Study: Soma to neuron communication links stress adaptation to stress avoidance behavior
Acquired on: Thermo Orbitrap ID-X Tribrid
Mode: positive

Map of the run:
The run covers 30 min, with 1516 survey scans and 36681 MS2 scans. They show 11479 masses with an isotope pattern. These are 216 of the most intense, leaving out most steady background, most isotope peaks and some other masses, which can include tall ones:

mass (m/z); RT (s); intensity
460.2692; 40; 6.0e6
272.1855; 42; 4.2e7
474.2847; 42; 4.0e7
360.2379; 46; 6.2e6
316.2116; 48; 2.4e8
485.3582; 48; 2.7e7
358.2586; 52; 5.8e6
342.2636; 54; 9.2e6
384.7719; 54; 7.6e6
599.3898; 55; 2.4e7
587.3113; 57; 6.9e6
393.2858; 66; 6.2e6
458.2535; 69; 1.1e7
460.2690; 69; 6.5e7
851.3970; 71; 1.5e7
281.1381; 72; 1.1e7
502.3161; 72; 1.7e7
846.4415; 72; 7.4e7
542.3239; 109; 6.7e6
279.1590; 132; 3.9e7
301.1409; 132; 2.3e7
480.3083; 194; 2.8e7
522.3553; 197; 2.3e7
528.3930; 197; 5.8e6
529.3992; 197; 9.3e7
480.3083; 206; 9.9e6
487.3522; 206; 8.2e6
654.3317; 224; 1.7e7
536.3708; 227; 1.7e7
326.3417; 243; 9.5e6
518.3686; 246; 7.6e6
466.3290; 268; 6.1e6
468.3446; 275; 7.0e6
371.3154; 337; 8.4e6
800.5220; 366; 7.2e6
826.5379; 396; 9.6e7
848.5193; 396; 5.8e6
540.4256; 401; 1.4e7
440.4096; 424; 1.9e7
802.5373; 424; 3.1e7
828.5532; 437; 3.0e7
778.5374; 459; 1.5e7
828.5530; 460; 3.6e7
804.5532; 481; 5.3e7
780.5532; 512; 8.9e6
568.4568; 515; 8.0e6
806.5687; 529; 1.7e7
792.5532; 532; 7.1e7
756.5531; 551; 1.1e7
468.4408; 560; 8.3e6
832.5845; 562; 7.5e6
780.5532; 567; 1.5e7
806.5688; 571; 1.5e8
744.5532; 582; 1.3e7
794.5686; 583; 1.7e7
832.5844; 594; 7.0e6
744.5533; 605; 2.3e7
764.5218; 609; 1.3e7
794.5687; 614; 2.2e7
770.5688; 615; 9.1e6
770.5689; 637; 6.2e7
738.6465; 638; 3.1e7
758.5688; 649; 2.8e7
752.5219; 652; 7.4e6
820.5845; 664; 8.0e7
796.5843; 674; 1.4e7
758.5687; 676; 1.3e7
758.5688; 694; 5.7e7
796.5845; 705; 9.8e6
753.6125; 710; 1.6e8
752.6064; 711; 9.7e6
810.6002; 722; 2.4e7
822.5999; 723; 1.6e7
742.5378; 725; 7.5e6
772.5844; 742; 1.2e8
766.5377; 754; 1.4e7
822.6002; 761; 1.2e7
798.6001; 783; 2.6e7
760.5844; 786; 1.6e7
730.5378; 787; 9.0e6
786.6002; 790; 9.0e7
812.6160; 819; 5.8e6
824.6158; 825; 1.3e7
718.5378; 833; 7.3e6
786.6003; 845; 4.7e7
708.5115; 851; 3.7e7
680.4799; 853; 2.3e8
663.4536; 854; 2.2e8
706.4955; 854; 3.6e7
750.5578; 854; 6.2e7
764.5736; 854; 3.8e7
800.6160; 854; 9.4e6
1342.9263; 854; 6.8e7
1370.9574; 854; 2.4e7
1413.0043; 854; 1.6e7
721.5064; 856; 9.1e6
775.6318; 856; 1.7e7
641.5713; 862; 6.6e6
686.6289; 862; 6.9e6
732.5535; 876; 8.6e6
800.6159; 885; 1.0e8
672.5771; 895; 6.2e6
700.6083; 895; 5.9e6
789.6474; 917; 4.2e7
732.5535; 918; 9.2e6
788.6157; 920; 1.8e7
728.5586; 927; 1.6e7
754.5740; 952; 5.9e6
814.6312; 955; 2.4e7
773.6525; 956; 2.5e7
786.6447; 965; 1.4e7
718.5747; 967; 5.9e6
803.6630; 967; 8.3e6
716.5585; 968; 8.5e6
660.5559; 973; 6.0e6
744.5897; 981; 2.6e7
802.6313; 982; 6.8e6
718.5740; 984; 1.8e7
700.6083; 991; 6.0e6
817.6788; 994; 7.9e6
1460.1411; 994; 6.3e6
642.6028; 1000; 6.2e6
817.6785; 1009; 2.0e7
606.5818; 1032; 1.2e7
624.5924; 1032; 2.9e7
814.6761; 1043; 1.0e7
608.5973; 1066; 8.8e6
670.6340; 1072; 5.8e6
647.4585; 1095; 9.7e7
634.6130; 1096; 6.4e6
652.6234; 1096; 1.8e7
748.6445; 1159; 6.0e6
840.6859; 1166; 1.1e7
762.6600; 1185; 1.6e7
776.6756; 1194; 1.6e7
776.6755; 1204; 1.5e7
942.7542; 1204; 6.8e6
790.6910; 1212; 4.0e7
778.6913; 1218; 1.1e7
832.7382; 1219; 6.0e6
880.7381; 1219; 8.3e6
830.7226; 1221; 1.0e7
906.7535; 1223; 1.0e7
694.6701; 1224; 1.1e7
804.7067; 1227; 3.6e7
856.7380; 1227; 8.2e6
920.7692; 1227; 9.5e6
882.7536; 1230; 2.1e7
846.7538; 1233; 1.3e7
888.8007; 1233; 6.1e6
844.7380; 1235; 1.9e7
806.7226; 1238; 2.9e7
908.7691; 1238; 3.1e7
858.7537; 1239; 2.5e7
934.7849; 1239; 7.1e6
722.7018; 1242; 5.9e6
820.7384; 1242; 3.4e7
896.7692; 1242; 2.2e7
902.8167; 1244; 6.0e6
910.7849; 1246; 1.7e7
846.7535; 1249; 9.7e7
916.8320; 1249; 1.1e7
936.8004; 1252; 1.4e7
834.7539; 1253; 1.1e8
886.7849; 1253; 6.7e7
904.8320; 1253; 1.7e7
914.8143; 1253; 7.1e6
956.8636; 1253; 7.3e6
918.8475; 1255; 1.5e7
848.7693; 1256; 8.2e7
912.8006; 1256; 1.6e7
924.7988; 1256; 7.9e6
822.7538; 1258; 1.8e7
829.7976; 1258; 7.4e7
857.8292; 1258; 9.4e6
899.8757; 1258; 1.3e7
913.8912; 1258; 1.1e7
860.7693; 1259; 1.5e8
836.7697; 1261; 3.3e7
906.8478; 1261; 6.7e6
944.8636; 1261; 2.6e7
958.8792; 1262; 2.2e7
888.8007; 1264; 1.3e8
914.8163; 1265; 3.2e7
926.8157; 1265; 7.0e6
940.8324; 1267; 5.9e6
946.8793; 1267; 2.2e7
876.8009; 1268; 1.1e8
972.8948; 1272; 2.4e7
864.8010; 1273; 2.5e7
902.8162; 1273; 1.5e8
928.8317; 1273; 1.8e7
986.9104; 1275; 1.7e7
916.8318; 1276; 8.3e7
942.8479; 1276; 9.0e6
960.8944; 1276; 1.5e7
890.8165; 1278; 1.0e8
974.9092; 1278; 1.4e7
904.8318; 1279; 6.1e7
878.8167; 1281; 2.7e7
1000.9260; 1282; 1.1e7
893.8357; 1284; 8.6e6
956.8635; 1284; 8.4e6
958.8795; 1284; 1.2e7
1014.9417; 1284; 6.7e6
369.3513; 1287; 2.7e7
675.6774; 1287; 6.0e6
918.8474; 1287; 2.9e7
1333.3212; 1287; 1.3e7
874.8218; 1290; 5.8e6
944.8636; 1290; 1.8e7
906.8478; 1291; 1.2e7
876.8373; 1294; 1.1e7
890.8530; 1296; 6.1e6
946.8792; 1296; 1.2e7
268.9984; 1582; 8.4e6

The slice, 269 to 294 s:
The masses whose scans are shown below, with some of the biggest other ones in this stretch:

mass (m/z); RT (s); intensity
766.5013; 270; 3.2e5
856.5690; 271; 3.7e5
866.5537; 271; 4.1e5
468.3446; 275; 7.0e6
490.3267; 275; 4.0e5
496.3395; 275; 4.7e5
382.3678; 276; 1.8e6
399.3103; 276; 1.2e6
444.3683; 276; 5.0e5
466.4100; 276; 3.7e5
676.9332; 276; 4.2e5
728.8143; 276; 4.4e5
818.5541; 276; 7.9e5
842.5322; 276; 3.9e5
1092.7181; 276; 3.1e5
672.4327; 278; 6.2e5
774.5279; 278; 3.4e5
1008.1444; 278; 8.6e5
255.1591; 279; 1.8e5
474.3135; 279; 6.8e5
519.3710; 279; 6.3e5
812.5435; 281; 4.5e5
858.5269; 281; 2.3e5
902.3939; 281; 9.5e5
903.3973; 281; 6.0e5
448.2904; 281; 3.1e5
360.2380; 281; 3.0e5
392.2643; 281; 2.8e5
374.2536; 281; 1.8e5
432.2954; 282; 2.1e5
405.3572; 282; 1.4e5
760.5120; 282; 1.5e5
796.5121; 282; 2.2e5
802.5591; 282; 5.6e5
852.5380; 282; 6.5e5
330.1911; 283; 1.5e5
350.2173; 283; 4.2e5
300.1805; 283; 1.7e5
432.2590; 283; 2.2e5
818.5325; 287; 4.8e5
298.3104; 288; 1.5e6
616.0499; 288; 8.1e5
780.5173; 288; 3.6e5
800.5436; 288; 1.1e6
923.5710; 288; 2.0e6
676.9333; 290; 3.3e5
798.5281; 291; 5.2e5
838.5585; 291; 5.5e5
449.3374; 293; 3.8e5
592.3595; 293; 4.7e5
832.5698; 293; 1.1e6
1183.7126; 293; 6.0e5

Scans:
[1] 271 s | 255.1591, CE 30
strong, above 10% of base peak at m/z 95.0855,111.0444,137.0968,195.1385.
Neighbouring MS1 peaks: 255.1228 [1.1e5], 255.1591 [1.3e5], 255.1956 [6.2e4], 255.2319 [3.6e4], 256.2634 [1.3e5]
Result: Ion formula probably C14H23O4+. Estimated probability 0.87. The spectrum may be mixed.
Peaks:
95.0855 C7H11+
111.0444 C6H7O2+
137.0968 C9H13O+
195.1385 C12H19O2+ loss of C2H4O2

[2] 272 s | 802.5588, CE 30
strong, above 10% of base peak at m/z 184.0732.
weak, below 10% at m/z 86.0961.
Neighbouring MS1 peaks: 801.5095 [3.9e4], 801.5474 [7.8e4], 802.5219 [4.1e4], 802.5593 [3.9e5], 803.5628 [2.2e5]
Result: Ion formula probably C43H81NO10P+.
Peaks:
184.0732 C5H15NO4P+

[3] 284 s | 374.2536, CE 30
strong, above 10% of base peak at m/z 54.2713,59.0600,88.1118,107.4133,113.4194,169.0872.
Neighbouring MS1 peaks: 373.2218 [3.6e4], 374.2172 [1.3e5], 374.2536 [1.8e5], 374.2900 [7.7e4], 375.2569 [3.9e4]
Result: Ion formula probably C19H36NO6+. A better scan would help confirm this. Some main peaks are unassigned, so the spectrum may be mixed. The spectrum may be mixed.

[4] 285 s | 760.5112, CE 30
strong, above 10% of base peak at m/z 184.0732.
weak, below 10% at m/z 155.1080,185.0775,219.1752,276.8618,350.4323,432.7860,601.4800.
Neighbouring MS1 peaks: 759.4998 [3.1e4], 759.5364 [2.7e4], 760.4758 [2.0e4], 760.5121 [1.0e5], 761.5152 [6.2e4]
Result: A weak lead: PS 34:2, C40H74NO10P, [M+H]+. Estimated probability 0.64.
Peaks:
184.0732 C5H15NO4P+
601.4800 C38H65O5+

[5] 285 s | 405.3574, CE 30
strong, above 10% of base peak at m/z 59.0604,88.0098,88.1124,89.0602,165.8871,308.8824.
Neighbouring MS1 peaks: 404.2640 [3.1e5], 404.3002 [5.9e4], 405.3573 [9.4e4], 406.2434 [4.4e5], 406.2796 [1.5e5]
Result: Ion formula probably C23H49O5+. Another ion of the same compound would help confirm this. Some main peaks are unassigned, so the spectrum may be mixed. The spectrum may be mixed.

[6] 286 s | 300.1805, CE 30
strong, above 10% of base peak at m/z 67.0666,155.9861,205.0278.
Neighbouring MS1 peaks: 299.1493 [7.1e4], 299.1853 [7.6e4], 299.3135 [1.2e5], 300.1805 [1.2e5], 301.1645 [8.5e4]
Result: Ion formula probably C15H26NO5+. A better scan would help confirm this. Some main peaks are unassigned, so the spectrum may be mixed.

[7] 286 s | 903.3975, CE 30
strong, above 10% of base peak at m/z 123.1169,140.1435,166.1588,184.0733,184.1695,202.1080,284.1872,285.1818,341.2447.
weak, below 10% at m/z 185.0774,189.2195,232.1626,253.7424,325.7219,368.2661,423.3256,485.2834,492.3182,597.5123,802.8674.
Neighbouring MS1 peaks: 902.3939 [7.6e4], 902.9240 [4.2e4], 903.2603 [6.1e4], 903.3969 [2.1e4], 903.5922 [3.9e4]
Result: Small ions: 166.1588 C11H20N+, 140.1435 C9H18N+, 123.1169 C9H15+. The spectrum may be mixed.

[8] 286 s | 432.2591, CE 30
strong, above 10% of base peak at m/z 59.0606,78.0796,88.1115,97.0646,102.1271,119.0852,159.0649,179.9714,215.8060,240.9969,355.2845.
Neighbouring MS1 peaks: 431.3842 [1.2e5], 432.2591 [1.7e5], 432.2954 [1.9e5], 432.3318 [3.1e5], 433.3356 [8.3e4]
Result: Small ions: 159.0649 C7H11O4+, 119.0852 C9H11+, 102.1271 C6H16N+, 97.0646 C6H9O+, 88.1115 C5H14N+, 59.0606 C2H7N2+. The spectrum may be mixed.

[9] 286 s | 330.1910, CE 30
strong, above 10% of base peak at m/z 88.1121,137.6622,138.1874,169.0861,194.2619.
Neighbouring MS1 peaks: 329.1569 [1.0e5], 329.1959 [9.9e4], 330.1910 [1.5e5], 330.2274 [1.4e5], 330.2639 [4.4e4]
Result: Ion formula probably C16H28NO6+. Estimated probability 0.85. The spectrum may be mixed.
Peaks:
88.1121 C5H14N+
169.0861 C9H13O3+

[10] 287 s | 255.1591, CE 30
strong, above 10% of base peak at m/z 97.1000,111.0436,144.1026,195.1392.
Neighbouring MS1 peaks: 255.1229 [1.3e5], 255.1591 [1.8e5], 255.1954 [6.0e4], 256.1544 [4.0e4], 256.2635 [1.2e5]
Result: Ion formula probably C14H23O4+. A better scan would help confirm this. The spectrum may be mixed.

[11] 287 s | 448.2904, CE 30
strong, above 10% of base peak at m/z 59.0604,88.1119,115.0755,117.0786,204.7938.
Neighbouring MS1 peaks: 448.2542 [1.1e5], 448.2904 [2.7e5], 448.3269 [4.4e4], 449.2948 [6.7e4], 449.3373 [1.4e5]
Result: Small ions: 115.0755 C6H11O2+, 88.1119 C5H14N+, 59.0604 C2H7N2+.

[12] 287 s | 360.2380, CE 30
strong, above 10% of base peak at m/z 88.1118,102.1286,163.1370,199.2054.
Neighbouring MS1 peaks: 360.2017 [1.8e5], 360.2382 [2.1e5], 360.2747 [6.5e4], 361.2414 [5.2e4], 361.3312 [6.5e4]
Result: Ion formula probably C18H34NO6+. A better scan would help confirm this. Estimated probability 0.88. The spectrum may be mixed.
Peaks:
88.1118 C5H14N+
199.2054 C13H27O+

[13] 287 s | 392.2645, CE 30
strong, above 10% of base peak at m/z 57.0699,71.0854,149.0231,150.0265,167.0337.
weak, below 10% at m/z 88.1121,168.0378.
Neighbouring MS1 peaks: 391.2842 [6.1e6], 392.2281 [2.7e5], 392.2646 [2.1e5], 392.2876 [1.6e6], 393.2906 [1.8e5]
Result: Ion formula probably C19H38NO7+. Another ion of the same compound would help confirm this. Estimated probability 0.71. The spectrum may be mixed.
Peaks:
57.0699 C4H9+
71.0854 C5H11+
88.1121 C5H14N+
149.0231 C8H5O3+
167.0337 C8H7O4+

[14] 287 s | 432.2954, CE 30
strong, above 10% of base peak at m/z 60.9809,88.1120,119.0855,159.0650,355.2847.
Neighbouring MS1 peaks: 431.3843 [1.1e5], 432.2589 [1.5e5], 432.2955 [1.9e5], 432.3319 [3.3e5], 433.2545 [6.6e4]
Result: Ion formula probably C22H42NO7+. A better scan would help confirm this. Estimated probability 0.84. The spectrum may be mixed.
Peaks:
88.1120 C5H14N+
119.0855 C9H11+
159.0650 C7H11O4+
355.2847 C21H39O4+ loss of CH3NO3

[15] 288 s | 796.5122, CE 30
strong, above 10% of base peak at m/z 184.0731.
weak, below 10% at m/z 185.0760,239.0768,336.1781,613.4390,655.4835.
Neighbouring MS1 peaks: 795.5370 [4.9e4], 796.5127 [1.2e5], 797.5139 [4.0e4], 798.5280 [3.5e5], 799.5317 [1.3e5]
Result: Likely the lipid PS 37:5 (C43H74NO10P, [M+H]+). Estimated probability 0.77.
Peaks:
184.0731 C5H15NO4P+
655.4835 C41H68O4P+

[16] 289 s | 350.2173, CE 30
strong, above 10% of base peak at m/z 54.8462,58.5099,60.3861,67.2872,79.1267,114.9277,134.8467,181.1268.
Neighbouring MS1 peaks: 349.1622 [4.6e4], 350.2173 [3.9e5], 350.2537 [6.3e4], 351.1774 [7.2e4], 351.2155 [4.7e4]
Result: Ion formula probably C16H32NO7+. A better scan would help confirm this. Some main peaks are unassigned, so the spectrum may be mixed.

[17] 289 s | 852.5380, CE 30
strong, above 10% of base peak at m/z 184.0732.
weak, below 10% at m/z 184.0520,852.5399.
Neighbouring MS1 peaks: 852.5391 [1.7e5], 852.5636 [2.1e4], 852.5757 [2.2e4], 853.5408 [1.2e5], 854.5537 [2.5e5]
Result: Ion formula probably C46H79NO11P+. Estimated probability 0.81. Class: Glycerophospholipids.
Peaks:
184.0732 C5H15NO4P+
852.5399 precursor

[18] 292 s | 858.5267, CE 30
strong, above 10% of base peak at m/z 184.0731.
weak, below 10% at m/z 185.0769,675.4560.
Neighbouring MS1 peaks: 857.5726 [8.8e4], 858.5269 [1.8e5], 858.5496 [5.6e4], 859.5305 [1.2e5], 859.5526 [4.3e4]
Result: Ion formula probably C46H78NNaO10P+. Another ion of the same compound would help confirm this. Estimated probability 0.85.
Peaks:
675.4560 C34H69NaO9P+

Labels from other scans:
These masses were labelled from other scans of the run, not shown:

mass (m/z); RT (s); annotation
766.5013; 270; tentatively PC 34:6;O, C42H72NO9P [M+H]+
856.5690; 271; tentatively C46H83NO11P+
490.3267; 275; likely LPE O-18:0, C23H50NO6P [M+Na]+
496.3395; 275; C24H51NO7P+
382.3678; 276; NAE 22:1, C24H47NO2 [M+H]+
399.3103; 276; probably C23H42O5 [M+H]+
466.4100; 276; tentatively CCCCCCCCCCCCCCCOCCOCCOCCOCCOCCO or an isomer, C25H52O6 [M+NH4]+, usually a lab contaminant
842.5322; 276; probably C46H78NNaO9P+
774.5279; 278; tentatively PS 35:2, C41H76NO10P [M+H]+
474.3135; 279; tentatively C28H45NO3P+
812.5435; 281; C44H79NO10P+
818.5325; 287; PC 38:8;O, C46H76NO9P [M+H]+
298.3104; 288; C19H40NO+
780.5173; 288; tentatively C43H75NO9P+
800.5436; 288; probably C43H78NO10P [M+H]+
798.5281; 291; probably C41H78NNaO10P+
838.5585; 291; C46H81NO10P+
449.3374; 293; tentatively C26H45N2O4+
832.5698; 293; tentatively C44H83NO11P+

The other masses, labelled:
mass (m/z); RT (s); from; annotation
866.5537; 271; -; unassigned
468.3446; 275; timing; probably [M+H]+ of the molecule that gives 490.3267 (likely LPE O-18:0)
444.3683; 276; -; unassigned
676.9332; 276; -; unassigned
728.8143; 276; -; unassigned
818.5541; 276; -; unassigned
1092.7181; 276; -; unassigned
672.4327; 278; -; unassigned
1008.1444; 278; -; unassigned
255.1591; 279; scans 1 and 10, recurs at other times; tentatively C14H23O4+ (the spectrum may be mixed) (perhaps background, or a peak's tail)
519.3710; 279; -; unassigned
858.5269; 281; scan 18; tentatively C46H78NNaO10P+
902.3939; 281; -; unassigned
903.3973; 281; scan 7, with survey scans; probably an isotope peak of 902.3939
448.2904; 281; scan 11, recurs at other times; unassigned (perhaps background, or a peak's tail)
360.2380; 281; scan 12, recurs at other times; tentatively C18H34NO6+ (the spectrum may be mixed) (perhaps background, or a peak's tail)
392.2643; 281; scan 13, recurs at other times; tentatively C19H38NO7+ (the spectrum may be mixed) (perhaps background, or a peak's tail)
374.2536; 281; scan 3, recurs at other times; tentatively C19H36NO6+ (the spectrum may be mixed) (perhaps background, or a peak's tail)
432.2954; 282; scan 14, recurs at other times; tentatively C22H42NO7+ (the spectrum may be mixed) (perhaps background, or a peak's tail)
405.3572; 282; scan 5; tentatively C23H49O5+ (the spectrum may be mixed)
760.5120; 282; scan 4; tentatively PS 34:2, C40H74NO10P [M+H]+
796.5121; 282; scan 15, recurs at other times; likely PS 37:5, C43H74NO10P [M+H]+ (perhaps background, or a peak's tail)
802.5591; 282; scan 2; tentatively C43H81NO10P+
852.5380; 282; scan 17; tentatively C46H79NO11P+
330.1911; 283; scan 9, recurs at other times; tentatively C16H28NO6+ (the spectrum may be mixed) (perhaps background, or a peak's tail)
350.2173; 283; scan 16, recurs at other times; tentatively C16H32NO7+ (the spectrum may be mixed) (perhaps background, or a peak's tail)
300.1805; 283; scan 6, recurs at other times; tentatively C15H26NO5+ (the spectrum may be mixed) (perhaps background, or a peak's tail)
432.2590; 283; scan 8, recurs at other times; unassigned (perhaps background, or a peak's tail)
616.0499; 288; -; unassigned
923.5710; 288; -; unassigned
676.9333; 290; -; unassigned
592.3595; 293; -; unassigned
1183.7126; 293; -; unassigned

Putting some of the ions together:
- At 275 s, 2 masses probably come from one molecule, likely LPE O-18:0 (C23H50NO6P): 490.3267 [M+Na]+ and 468.3446 [M+H]+.